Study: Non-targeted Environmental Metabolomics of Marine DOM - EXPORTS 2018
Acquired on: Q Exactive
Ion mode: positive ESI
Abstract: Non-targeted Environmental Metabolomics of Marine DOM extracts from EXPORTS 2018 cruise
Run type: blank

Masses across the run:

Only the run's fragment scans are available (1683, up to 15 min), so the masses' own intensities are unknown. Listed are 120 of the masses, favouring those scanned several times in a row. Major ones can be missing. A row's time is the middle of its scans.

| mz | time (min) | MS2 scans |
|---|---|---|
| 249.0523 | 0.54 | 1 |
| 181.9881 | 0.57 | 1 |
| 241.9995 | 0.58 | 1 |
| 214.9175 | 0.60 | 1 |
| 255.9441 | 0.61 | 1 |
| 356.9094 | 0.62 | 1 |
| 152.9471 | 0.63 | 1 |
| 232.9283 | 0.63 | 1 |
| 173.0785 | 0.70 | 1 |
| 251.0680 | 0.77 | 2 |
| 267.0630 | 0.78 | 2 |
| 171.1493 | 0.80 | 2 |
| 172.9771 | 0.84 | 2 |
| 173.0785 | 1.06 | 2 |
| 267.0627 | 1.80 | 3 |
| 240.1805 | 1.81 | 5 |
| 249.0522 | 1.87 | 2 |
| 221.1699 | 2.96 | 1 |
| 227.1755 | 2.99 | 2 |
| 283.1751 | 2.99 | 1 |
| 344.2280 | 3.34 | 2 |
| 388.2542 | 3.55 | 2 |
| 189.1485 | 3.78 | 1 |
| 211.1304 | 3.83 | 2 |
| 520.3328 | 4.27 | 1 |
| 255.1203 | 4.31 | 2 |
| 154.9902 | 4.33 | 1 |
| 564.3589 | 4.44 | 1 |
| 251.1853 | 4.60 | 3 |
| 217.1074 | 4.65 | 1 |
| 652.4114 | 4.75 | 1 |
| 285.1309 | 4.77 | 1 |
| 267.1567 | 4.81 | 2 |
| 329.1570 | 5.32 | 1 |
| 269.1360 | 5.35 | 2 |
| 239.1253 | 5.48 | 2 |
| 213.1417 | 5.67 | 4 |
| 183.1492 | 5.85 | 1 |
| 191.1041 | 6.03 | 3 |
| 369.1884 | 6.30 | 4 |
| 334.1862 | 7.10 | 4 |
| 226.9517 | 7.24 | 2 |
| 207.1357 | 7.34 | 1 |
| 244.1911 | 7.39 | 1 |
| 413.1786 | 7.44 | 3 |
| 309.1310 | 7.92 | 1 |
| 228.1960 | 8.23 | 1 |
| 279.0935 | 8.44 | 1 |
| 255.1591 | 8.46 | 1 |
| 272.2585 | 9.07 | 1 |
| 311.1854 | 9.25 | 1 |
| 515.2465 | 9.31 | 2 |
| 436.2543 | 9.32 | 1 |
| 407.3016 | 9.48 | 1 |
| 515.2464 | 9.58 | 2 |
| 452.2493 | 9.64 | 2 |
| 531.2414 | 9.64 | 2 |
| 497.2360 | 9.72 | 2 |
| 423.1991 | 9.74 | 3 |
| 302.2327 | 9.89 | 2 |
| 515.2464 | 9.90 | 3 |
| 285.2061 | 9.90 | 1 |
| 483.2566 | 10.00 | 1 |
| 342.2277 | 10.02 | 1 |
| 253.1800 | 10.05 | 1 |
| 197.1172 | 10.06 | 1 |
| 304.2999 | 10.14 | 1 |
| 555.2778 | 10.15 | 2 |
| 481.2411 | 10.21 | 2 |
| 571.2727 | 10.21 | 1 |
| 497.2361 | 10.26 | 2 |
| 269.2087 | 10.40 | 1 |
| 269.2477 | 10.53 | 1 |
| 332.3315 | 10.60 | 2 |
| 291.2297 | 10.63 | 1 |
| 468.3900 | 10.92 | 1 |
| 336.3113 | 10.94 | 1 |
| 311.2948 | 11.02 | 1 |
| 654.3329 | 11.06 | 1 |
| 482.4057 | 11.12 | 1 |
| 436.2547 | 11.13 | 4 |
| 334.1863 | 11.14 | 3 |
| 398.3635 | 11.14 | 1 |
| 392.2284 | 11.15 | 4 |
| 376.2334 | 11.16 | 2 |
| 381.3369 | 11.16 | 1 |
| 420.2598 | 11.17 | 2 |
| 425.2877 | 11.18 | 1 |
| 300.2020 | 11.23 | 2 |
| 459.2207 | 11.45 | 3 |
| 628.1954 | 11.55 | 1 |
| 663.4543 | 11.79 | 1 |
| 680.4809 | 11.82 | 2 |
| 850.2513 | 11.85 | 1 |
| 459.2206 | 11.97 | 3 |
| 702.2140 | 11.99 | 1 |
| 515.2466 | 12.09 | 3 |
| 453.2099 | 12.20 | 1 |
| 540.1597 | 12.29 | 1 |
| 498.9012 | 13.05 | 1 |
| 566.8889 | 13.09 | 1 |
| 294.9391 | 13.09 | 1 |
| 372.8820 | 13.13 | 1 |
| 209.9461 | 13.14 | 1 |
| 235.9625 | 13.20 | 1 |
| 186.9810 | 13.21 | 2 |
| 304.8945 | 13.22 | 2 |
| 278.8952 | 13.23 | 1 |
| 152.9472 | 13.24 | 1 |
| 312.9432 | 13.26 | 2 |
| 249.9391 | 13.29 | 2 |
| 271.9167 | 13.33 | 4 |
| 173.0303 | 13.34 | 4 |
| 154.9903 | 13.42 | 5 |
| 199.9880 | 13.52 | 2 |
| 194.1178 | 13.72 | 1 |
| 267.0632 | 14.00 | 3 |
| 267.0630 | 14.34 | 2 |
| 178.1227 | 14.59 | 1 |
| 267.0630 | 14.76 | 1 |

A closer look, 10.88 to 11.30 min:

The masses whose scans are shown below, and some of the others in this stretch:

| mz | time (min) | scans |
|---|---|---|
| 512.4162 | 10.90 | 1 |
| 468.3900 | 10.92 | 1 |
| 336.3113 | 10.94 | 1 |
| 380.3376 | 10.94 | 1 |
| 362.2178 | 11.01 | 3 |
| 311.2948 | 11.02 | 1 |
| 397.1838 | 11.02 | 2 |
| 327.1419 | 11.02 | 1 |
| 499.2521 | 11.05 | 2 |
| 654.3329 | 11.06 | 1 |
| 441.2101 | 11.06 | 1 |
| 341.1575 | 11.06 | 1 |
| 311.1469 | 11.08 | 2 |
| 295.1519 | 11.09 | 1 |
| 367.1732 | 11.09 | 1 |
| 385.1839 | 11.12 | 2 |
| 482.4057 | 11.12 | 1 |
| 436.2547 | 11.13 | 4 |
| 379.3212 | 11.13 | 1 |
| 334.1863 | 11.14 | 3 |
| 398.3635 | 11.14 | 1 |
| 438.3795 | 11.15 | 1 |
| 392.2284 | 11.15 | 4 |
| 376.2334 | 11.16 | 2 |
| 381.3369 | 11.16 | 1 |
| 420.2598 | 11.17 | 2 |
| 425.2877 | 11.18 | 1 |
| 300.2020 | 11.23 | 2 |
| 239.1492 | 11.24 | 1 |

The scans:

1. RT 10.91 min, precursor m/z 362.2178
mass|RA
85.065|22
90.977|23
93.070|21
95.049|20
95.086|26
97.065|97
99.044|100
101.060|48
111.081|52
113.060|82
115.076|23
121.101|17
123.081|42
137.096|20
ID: Likely formula C17H28O7 ([M+NH4]+, ion C17H32NO7+). Estimated probability 0.84.
Peak formulas, by exact mass: 137.096: C9H13O+ | 121.101: C9H13+ | 115.076: C6H11O2+ | 113.060: C6H9O2+ | 111.081: C7H11O+ | 101.060: C5H9O2+ | 99.044: C5H7O2+ | 97.065: C6H9O+ | 95.086: C7H11+ | 95.049: C6H7O+ | 93.070: C7H9+ | 85.065: C5H9O+

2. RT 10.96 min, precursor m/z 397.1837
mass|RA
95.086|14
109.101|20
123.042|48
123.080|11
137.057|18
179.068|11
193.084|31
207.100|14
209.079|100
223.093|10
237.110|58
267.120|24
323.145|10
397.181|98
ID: By mass alone: 109.101 C8H13+, 95.086 C7H11+.

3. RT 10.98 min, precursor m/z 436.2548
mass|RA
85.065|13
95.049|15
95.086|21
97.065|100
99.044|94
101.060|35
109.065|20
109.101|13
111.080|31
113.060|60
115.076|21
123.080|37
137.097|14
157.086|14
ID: Likely formula C20H34O9 ([M+NH4]+, ion C20H38NO9+). Estimated probability 0.87.
Peak formulas, by exact mass: 157.086: C8H13O3+ | 137.097: C9H13O+ | 115.076: C6H11O2+ | 113.060: C6H9O2+ | 111.080: C7H11O+ | 109.101: C8H13+ | 109.065: C7H9O+ | 101.060: C5H9O2+ | 99.044: C5H7O2+ | 97.065: C6H9O+ | 95.086: C7H11+ | 95.049: C6H7O+ | 85.065: C5H9O+

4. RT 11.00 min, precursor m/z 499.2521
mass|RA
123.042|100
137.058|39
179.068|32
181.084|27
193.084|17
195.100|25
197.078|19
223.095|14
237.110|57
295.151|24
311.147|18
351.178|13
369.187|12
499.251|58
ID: Tentative composition C23H40NaO10+. Estimated probability 0.75.
Peak formulas, by exact mass: 499.251: C23H40NaO10+ precursor | 351.178: C17H28NaO6+ (C6H12O4 lost) | 311.147: C14H24NaO6+ (C9H16O4 lost) | 295.151: C14H24NaO5+ | 223.095: C10H16NaO4+ | 197.078: C8H14NaO4+ | 195.100: C9H16NaO3+

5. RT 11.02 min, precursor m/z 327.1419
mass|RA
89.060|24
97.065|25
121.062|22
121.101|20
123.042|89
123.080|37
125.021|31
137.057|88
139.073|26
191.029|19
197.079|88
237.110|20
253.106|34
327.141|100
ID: Likely formula C14H24O7 ([M+Na]+, ion C14H24NaO7+). A better scan would help confirm this. Estimated probability 0.76.
Peak formulas, by exact mass: 327.141: C14H24NaO7+ precursor | 197.079: C8H14NaO4+ (C6H10O3 lost) | 139.073: C6H12NaO2+ (C8H12O5 lost) | 125.021: C4H6NaO3+ | 121.101: C9H13+ | 121.062: C6H10NaO+ | 97.065: C6H9O+ | 89.060: C4H9O2+

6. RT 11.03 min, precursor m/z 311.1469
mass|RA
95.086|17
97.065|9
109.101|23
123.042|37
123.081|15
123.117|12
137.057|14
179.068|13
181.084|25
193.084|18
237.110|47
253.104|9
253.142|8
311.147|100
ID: Likely formula C14H24O6 ([M+Na]+, ion C14H24NaO6+). Estimated probability 0.83.
Peak formulas, by exact mass: 311.147: C14H24NaO6+ precursor | 253.142: C12H22NaO4+ (C2H2O2 lost) | 253.104: C11H18NaO5+ (C3H6O lost) | 123.117: C9H15+ (C5H9NaO6 lost) | 109.101: C8H13+ | 97.065: C6H9O+ | 95.086: C7H11+

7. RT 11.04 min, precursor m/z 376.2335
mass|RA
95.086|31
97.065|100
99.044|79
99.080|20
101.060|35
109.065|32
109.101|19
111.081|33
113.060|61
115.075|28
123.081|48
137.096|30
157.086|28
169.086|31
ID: Tentative composition C18H34NO7+. Estimated probability 0.68.
Peak formulas, by exact mass: 169.086: C9H13O3+ | 157.086: C8H13O3+ | 137.096: C9H13O+ | 115.075: C6H11O2+ | 113.060: C6H9O2+ | 111.081: C7H11O+ | 109.101: C8H13+ | 109.065: C7H9O+ | 101.060: C5H9O2+ | 99.080: C6H11O+ | 99.044: C5H7O2+ | 97.065: C6H9O+ | 95.086: C7H11+
Candidates for C18H30O7 [M+NH4]+, with the chance of each: COC(=O)C=C(C)C(O)C1OCC(CC=CC(C)C(C)O)C(O)C1O, p=9% | COC(=O)C=C(C)CC1OCC(O)(CC=CC(C)C(C)O)C(O)C1O, p=3% | something else, p=88%

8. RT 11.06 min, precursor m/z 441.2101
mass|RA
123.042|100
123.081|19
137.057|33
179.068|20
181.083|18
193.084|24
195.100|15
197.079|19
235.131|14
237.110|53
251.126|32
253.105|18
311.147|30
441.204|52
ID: Tentative formulas, best first: C20H34NaO9+ 0.33.

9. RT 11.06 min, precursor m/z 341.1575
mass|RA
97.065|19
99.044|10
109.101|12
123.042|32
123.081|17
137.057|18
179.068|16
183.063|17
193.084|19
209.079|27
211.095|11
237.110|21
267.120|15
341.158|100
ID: Likely formula C15H26O7 ([M+Na]+, ion C15H26NaO7+). Estimated probability 0.73.
Peak formulas, by exact mass: 341.158: C15H26NaO7+ precursor | 267.120: C12H20NaO5+ (C3H6O2 lost) | 211.095: C9H16NaO4+ (C6H10O3 lost) | 209.079: C9H14NaO4+ (C6H12O3 lost) | 183.063: C7H12NaO4+ (C8H14O3 lost) | 109.101: C8H13+ | 99.044: C5H7O2+ | 97.065: C6H9O+

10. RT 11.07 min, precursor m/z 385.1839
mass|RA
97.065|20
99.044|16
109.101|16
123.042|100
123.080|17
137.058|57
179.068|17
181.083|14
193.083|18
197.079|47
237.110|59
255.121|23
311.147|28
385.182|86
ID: Tentative composition C17H30NaO8+. Estimated probability 0.62.
Peak formulas, by exact mass: 385.182: C17H30NaO8+ precursor | 311.147: C14H24NaO6+ (C3H6O2 lost) | 255.121: C11H20NaO5+ (C6H10O3 lost) | 197.079: C8H14NaO4+ (C9H16O4 lost) | 109.101: C8H13+ | 99.044: C5H7O2+ | 97.065: C6H9O+

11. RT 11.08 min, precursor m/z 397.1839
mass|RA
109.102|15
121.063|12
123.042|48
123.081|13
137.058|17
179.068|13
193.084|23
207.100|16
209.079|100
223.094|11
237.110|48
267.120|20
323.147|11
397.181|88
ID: By mass alone: 109.102 C8H13+. Tentative formulas, best first: C18H30NaO8+ 0.22.

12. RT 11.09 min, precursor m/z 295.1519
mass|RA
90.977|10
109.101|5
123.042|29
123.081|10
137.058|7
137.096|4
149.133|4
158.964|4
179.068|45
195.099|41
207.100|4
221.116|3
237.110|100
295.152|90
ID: Tentative composition C14H24NaO5+. Estimated probability 0.58.
Peak formulas, by exact mass: 295.152: C14H24NaO5+ precursor | 195.099: C9H16NaO3+ (C5H8O2 lost) | 149.133: C11H17+ (C3H7NaO5 lost) | 137.096: C9H13O+ (C5H11NaO4 lost) | 109.101: C8H13+ (C6H11NaO5 lost)

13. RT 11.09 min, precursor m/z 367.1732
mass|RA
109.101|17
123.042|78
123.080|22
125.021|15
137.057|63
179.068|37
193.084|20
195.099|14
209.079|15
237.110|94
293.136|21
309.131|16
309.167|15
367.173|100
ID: Likely formula C17H28O7 ([M+Na]+, ion C17H28NaO7+). Estimated probability 0.83.
Peak formulas, by exact mass: 367.173: C17H28NaO7+ precursor | 309.167: C15H26NaO5+ (C2H2O2 lost) | 309.131: C14H22NaO6+ (C3H6O lost) | 293.136: C14H22NaO5+ (C3H6O2 lost) | 209.079: C9H14NaO4+ (C8H14O3 lost) | 195.099: C9H16NaO3+ (C8H12O4 lost) | 125.021: C4H6NaO3+ | 109.101: C8H13+

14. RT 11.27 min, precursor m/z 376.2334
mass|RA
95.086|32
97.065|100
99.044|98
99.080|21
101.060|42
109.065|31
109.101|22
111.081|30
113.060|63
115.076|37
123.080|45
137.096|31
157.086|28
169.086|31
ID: Tentative composition C18H34NO7+. Estimated probability 0.83.
Peak formulas, by exact mass: 169.086: C9H13O3+ | 157.086: C8H13O3+ | 137.096: C9H13O+ | 115.076: C6H11O2+ | 113.060: C6H9O2+ | 111.081: C7H11O+ | 109.101: C8H13+ | 109.065: C7H9O+ | 101.060: C5H9O2+ | 99.080: C6H11O+ | 99.044: C5H7O2+ | 97.065: C6H9O+ | 95.086: C7H11+

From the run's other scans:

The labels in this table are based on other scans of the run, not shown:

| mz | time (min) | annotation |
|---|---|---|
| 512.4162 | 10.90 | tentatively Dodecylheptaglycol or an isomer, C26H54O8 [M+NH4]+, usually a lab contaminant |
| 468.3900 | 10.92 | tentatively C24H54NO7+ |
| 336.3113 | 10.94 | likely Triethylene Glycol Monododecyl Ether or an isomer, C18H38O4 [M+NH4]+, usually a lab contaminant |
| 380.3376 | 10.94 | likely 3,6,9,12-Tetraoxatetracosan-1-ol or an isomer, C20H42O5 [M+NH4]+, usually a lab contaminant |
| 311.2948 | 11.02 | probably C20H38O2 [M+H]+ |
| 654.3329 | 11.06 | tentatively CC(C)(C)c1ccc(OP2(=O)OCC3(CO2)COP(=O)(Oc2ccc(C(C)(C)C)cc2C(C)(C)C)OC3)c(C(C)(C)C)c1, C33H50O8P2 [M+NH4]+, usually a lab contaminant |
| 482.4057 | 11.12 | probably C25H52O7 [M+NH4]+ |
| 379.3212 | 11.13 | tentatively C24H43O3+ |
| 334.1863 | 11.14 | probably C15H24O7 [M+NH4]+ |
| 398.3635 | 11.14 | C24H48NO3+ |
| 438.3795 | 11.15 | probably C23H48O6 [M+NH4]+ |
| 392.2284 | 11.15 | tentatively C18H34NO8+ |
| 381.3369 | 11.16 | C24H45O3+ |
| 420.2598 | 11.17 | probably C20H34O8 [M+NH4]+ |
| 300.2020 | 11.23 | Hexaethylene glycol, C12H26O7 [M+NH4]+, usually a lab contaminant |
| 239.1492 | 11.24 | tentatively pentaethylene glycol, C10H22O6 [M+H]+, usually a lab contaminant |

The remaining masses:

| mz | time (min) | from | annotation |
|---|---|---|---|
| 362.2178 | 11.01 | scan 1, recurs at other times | probably C17H28O7 [M+NH4]+ (perhaps background, or a peak's tail) |
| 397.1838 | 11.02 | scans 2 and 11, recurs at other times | unlabelled (perhaps background, or a peak's tail) |
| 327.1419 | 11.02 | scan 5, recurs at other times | probably C14H24O7 [M+Na]+ (perhaps background, or a peak's tail) |
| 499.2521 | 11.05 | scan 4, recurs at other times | tentatively C23H40NaO10+ (perhaps background, or a peak's tail) |
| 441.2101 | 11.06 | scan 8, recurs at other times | unlabelled (perhaps background, or a peak's tail) |
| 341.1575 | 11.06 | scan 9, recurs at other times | probably C15H26O7 [M+Na]+ (perhaps background, or a peak's tail) |
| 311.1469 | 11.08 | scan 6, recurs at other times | probably C14H24O6 [M+Na]+ (perhaps background, or a peak's tail) |
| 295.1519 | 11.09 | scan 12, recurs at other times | tentatively C14H24NaO5+ (perhaps background, or a peak's tail) |
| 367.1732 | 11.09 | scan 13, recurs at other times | probably C17H28O7 [M+Na]+ (perhaps background, or a peak's tail) |
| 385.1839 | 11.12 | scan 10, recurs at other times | tentatively C17H30NaO8+ (perhaps background, or a peak's tail) |
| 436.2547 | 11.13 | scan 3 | probably C20H34O9 [M+NH4]+ |
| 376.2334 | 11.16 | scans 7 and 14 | tentatively C18H34NO7+ |
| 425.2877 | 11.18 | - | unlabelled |